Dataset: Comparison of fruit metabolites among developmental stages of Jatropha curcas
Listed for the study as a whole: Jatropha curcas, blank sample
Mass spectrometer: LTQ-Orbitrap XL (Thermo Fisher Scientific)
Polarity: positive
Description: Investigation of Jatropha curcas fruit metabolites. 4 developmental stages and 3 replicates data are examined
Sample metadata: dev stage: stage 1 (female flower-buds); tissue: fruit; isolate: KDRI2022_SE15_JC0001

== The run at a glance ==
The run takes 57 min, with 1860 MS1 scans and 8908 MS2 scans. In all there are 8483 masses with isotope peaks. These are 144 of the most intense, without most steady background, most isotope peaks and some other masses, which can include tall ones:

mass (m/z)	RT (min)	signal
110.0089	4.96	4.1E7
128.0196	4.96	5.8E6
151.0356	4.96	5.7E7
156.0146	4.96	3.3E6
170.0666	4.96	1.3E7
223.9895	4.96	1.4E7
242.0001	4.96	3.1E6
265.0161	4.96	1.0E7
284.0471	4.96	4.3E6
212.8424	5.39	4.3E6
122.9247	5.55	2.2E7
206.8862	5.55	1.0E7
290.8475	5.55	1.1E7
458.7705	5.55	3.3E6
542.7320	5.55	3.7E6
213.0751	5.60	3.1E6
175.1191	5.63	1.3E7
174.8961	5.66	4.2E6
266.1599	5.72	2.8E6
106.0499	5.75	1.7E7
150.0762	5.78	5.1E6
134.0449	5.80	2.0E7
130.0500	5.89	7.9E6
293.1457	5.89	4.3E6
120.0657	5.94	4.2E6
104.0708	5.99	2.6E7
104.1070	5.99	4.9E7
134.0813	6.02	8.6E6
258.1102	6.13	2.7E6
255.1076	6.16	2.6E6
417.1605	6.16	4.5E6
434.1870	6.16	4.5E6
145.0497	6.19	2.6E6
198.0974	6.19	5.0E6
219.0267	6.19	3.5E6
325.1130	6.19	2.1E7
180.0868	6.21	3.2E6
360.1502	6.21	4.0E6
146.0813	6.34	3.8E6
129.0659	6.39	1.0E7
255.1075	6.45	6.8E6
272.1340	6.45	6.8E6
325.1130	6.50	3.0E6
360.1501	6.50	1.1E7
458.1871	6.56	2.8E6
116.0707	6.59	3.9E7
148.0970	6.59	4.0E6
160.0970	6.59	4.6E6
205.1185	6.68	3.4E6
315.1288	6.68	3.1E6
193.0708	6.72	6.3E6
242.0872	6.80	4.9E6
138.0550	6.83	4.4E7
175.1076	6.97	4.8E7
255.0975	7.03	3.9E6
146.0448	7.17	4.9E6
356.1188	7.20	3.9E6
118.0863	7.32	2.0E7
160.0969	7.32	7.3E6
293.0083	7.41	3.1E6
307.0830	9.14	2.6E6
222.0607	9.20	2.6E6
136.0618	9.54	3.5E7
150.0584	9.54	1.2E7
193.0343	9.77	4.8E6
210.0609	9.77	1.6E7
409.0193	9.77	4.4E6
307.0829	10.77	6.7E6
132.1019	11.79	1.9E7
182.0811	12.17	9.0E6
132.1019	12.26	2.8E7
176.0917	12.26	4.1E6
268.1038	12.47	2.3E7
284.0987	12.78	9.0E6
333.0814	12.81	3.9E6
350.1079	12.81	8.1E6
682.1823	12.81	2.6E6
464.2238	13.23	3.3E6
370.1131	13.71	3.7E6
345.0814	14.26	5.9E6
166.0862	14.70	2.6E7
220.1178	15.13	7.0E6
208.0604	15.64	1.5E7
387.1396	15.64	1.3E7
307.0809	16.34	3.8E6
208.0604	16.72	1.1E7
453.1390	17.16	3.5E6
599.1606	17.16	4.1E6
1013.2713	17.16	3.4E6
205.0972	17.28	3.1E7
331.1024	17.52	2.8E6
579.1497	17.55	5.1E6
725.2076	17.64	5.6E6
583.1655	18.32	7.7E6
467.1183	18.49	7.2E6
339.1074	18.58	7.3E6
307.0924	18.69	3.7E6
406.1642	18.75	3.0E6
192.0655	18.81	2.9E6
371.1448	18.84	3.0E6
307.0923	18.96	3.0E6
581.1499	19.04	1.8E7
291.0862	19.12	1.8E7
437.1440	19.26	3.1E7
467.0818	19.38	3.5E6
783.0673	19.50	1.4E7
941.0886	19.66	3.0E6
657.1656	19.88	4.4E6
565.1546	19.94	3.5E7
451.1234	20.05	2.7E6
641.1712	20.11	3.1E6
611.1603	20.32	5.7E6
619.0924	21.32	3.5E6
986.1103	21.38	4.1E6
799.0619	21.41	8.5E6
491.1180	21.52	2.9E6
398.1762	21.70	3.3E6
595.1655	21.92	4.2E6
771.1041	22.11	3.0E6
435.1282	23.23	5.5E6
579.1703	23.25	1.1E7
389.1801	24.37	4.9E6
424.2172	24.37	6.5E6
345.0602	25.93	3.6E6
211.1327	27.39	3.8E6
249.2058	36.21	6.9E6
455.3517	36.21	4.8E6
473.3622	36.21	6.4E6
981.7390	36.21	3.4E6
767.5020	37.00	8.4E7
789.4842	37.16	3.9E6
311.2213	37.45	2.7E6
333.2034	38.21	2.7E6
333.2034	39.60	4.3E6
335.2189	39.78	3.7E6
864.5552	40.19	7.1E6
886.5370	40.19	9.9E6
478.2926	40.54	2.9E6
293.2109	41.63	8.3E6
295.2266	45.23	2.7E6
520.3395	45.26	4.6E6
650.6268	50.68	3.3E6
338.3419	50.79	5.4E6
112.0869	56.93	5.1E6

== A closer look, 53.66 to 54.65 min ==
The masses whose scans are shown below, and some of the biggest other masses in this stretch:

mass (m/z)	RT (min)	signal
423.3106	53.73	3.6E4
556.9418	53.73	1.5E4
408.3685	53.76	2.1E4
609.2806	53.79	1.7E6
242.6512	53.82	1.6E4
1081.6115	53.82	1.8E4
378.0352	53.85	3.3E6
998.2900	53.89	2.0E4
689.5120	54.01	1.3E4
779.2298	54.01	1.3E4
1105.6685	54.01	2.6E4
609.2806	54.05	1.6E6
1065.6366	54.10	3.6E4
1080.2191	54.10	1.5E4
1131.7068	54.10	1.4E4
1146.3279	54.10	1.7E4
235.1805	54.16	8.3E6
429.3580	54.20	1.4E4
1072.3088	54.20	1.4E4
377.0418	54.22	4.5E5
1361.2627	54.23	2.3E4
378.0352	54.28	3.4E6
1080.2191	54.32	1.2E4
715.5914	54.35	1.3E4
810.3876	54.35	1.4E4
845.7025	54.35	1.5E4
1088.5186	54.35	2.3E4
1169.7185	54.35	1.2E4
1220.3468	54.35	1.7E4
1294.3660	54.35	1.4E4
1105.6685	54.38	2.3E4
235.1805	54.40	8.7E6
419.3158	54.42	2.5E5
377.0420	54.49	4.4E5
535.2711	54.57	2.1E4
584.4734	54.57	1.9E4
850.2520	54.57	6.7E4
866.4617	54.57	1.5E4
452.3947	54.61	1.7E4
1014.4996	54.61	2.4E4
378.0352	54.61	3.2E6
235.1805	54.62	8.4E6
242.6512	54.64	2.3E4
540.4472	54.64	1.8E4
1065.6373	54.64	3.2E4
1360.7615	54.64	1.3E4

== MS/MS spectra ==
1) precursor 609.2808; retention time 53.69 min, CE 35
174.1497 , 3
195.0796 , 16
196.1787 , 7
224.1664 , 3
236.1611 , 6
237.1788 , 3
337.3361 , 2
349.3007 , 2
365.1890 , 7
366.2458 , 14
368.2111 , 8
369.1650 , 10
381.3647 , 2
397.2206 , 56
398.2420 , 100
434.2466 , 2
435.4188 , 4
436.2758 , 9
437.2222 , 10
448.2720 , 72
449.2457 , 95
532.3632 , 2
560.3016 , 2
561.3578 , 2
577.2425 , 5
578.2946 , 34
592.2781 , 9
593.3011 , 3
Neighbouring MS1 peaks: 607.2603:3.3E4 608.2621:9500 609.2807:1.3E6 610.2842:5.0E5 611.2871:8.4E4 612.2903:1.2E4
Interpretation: Tentatively Reserpine, COC(=O)C1C2CC3c4[nH]c5cc(OC)ccc5c4CCN3CC2CC(OC(=O)c2cc(OC)c(OC)c(OC)c2)C1OC (C33H40N2O9, [M+H]+). This scan alone may not settle the call. (p = 0.52).
Possible structures for C33H40N2O9 [M+H]+ (probability):
Reserpine, COC(=O)C1C2CC3c4[nH]c5cc(OC)ccc5c4CCN3CC2CC(OC(=O)c2cc(OC)c(OC)c(OC)c2)C1OC, p=52%
Methoserpidine, COC(=O)C1C2CC3c4[nH]c5ccc(OC)cc5c4CCN3CC2CC(OC(=O)c2cc(OC)c(OC)c(OC)c2)C1OC, p=8%
none of these, p=40%
Fragment ions:
369.1650: C17H25N2O7+
195.0796: C14H11O+

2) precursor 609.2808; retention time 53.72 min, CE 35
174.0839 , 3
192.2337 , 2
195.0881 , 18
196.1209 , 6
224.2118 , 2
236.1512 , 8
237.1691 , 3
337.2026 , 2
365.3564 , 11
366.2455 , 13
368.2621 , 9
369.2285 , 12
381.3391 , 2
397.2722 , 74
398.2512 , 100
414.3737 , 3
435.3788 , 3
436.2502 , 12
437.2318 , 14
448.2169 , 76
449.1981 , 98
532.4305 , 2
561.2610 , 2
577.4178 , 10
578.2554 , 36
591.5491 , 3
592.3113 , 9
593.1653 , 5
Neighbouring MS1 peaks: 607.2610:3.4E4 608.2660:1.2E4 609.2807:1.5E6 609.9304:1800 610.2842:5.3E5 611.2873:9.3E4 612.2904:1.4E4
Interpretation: Ion formula probably C33H41N2O9+. This scan alone may not settle the call. (p = 0.75).
Fragment ions:
449.1981: C27H29O6+ loss of C6H12N2O3
369.2285: C20H33O6+
236.1512: C10H22NO5+
195.0881: C7H15O6+

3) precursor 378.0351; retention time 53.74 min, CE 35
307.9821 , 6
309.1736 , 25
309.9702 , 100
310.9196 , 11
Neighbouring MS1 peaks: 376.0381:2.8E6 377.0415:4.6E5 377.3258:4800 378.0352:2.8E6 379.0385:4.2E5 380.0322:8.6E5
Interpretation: Reads as inorganic or metal-containing ion. (p = 0.80)

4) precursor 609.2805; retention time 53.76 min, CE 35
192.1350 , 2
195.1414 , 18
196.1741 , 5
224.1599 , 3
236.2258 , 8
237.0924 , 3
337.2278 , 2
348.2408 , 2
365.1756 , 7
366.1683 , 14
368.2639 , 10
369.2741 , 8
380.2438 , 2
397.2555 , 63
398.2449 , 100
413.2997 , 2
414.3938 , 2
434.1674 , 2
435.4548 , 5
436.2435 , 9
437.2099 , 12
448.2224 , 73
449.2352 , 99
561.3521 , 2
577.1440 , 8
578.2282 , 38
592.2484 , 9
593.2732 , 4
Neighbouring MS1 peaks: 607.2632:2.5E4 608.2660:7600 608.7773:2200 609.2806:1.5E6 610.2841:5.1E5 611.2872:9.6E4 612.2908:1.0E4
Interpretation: Tentatively Reserpine, COC(=O)C1C2CC3c4[nH]c5cc(OC)ccc5c4CCN3CC2CC(OC(=O)c2cc(OC)c(OC)c(OC)c2)C1OC (C33H40N2O9, [M+H]+). This scan alone may not settle the call. (p = 0.52).
Possible structures for C33H40N2O9 [M+H]+ (probability):
Reserpine, COC(=O)C1C2CC3c4[nH]c5cc(OC)ccc5c4CCN3CC2CC(OC(=O)c2cc(OC)c(OC)c(OC)c2)C1OC, p=52%
Methoserpidine, COC(=O)C1C2CC3c4[nH]c5ccc(OC)cc5c4CCN3CC2CC(OC(=O)c2cc(OC)c(OC)c(OC)c2)C1OC, p=4%
none of these, p=44%
Fragment ions:
592.2484: C33H38NO9+ loss of NH3
366.1683: C22H24NO4+
365.1756: C23H25O4+

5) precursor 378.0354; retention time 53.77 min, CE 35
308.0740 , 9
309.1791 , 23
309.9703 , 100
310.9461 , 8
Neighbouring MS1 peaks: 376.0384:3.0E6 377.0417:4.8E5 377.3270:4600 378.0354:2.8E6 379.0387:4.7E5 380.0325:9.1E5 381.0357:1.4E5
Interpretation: Reads as inorganic or metal-containing ion. This scan alone may not settle the call. (p = 0.78)

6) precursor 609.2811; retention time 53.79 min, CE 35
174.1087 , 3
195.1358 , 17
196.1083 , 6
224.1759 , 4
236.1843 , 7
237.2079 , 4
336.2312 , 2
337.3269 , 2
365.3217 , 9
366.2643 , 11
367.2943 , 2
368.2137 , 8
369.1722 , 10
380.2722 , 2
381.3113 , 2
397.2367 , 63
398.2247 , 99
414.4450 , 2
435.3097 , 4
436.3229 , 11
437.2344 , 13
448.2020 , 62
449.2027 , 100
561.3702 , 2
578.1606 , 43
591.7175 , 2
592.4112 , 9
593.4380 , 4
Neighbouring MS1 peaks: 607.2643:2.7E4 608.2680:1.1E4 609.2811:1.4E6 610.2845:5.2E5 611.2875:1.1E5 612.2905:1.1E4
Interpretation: Tentatively Reserpine, COC(=O)C1C2CC3c4[nH]c5cc(OC)ccc5c4CCN3CC2CC(OC(=O)c2cc(OC)c(OC)c(OC)c2)C1OC (C33H40N2O9, [M+H]+). This scan alone may not settle the call. (p = 0.52).
Possible structures for C33H40N2O9 [M+H]+ (probability):
Reserpine, COC(=O)C1C2CC3c4[nH]c5cc(OC)ccc5c4CCN3CC2CC(OC(=O)c2cc(OC)c(OC)c(OC)c2)C1OC, p=52%
Methoserpidine, COC(=O)C1C2CC3c4[nH]c5ccc(OC)cc5c4CCN3CC2CC(OC(=O)c2cc(OC)c(OC)c(OC)c2)C1OC, p=8%
none of these, p=40%
Fragment ions:
437.2344: C27H33O5+ loss of C6H8N2O4
236.1843: C11H26NO4+
195.1358: C7H19N2O4+

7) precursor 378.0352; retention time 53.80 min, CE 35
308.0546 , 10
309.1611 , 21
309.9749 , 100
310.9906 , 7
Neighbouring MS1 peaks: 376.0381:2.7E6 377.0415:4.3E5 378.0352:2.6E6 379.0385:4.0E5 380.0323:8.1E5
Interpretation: Reads as inorganic or metal-containing ion. (p = 0.80)

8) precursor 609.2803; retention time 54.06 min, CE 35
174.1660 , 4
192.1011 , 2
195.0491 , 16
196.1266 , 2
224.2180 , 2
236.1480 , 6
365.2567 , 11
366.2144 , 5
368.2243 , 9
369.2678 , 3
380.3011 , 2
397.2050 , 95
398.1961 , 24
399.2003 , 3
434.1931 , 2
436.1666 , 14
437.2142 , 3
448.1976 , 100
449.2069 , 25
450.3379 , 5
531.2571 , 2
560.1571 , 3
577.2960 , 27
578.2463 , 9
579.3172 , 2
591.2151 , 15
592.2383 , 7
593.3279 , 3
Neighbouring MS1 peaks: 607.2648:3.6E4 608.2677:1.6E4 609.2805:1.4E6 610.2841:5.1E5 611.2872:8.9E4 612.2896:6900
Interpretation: Tentatively Reserpine, COC(=O)C1C2CC3c4[nH]c5cc(OC)ccc5c4CCN3CC2CC(OC(=O)c2cc(OC)c(OC)c(OC)c2)C1OC (C33H40N2O9, [M+H]+). (p = 0.56).
Possible structures for C33H40N2O9 [M+H]+ (probability):
Reserpine, COC(=O)C1C2CC3c4[nH]c5cc(OC)ccc5c4CCN3CC2CC(OC(=O)c2cc(OC)c(OC)c(OC)c2)C1OC, p=56%
Methoserpidine, COC(=O)C1C2CC3c4[nH]c5ccc(OC)cc5c4CCN3CC2CC(OC(=O)c2cc(OC)c(OC)c(OC)c2)C1OC, p=15%
COC(=O)C1C2CC3c4[nH]c5cc(CO)ccc5c4CCN3CC2CC(OC(=O)c2cc(OC)c(OC)c(OC)c2)C1OC, p=3%
none of these, p=26%
Fragment ions:
448.1976: C23H30NO8+ loss of C10H11NO
398.1961: C23H28NO5+
366.2144: C16H32NO8+
236.1480: C10H22NO5+
195.0491: C6H11O7+

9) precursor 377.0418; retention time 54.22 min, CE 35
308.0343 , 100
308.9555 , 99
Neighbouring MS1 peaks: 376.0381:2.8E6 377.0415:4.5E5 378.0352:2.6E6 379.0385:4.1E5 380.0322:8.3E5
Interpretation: Reads as inorganic or metal-containing ion. This scan alone may not settle the call. (p = 0.78)

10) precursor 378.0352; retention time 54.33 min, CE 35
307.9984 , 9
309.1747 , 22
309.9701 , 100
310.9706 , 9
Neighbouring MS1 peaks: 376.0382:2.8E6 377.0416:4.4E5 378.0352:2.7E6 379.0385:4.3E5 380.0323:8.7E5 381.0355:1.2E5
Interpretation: Reads as inorganic or metal-containing ion. (p = 0.80)

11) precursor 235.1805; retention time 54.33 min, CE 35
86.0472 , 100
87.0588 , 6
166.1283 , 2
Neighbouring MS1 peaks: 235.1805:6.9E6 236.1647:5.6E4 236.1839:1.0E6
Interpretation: Ion formula probably C14H23N2O+. This scan alone may not settle the call. (p = 0.84)

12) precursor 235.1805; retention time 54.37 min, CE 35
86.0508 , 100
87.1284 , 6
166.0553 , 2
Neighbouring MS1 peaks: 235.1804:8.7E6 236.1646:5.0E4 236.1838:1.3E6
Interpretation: Ion formula probably C14H23N2O+. This scan alone may not settle the call. Some main peaks are unassigned, so the spectrum may be mixed.

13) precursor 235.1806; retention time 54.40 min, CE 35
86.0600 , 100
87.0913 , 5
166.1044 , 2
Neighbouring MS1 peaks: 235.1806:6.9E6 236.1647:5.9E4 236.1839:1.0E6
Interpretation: Ion formula probably C14H23N2O+. This scan alone may not settle the call. (p = 0.84).
Fragment ions:
87.0913: C4H11N2+ loss of C10H12O
86.0600: C4H8NO+ loss of C10H15N

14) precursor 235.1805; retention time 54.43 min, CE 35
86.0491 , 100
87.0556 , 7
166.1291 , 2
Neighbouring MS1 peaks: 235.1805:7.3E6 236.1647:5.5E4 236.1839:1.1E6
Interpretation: Ion formula probably C14H23N2O+. This scan alone may not settle the call. Some main peaks are unassigned, so the spectrum may be mixed.

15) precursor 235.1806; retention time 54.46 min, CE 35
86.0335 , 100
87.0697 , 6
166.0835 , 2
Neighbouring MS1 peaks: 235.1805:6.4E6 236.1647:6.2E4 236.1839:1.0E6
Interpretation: Ion formula probably C14H23N2O+. This scan alone may not settle the call. Some main peaks are unassigned, so the spectrum may be mixed.

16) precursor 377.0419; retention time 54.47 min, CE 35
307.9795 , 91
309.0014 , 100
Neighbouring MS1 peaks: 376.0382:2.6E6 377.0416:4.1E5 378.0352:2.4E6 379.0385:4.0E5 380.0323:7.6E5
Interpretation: Reads as inorganic or metal-containing ion. This scan alone may not settle the call. (p = 0.78)

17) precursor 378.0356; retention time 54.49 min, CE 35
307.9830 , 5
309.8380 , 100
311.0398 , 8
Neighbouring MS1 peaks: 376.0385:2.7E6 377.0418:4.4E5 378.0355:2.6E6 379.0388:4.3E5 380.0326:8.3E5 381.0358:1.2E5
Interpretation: Reads as inorganic or metal-containing ion. This scan alone may not settle the call. (p = 0.78)

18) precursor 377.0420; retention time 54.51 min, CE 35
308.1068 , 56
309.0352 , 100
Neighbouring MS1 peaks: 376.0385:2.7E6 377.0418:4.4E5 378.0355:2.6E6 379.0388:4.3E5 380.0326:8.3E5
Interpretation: Reads as inorganic or metal-containing ion. This scan alone may not settle the call. (p = 0.78)

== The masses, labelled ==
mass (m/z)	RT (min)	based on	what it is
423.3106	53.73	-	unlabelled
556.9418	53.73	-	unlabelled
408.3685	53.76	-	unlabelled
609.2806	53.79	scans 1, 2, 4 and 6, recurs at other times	tentatively Reserpine, C33H40N2O9 [M+H]+, often an added standard (perhaps background, or a peak's tail)
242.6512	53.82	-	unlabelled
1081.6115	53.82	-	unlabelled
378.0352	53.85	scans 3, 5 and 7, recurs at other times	probably an inorganic or metal-containing ion (perhaps background, or a peak's tail)
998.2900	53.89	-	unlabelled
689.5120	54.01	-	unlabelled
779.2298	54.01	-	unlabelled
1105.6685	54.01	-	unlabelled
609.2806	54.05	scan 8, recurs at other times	tentatively Reserpine, C33H40N2O9 [M+H]+, often an added standard (perhaps background, or a peak's tail)
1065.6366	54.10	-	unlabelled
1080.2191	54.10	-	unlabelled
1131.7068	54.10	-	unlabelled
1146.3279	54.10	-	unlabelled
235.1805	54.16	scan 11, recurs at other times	tentatively C14H23N2O+ (perhaps background, or a peak's tail)
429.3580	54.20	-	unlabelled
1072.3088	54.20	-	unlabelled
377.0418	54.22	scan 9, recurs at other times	probably an inorganic or metal-containing ion (perhaps background, or a peak's tail)
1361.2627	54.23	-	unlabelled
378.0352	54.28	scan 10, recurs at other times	probably an inorganic or metal-containing ion (perhaps background, or a peak's tail)
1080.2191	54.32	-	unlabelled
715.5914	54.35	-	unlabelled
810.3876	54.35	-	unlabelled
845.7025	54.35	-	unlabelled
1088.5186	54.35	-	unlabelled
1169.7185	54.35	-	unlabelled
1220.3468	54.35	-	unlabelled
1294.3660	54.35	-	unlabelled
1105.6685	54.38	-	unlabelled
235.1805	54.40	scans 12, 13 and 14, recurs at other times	tentatively C14H23N2O+ (the spectrum may be mixed) (perhaps background, or a peak's tail)
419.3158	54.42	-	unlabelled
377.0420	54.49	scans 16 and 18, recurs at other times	probably an inorganic or metal-containing ion (perhaps background, or a peak's tail)
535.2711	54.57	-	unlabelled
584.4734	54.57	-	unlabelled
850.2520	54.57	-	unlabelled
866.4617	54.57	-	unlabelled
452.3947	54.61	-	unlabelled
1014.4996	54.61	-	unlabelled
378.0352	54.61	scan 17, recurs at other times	probably an inorganic or metal-containing ion (perhaps background, or a peak's tail)
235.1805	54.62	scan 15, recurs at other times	tentatively C14H23N2O+ (the spectrum may be mixed) (perhaps background, or a peak's tail)
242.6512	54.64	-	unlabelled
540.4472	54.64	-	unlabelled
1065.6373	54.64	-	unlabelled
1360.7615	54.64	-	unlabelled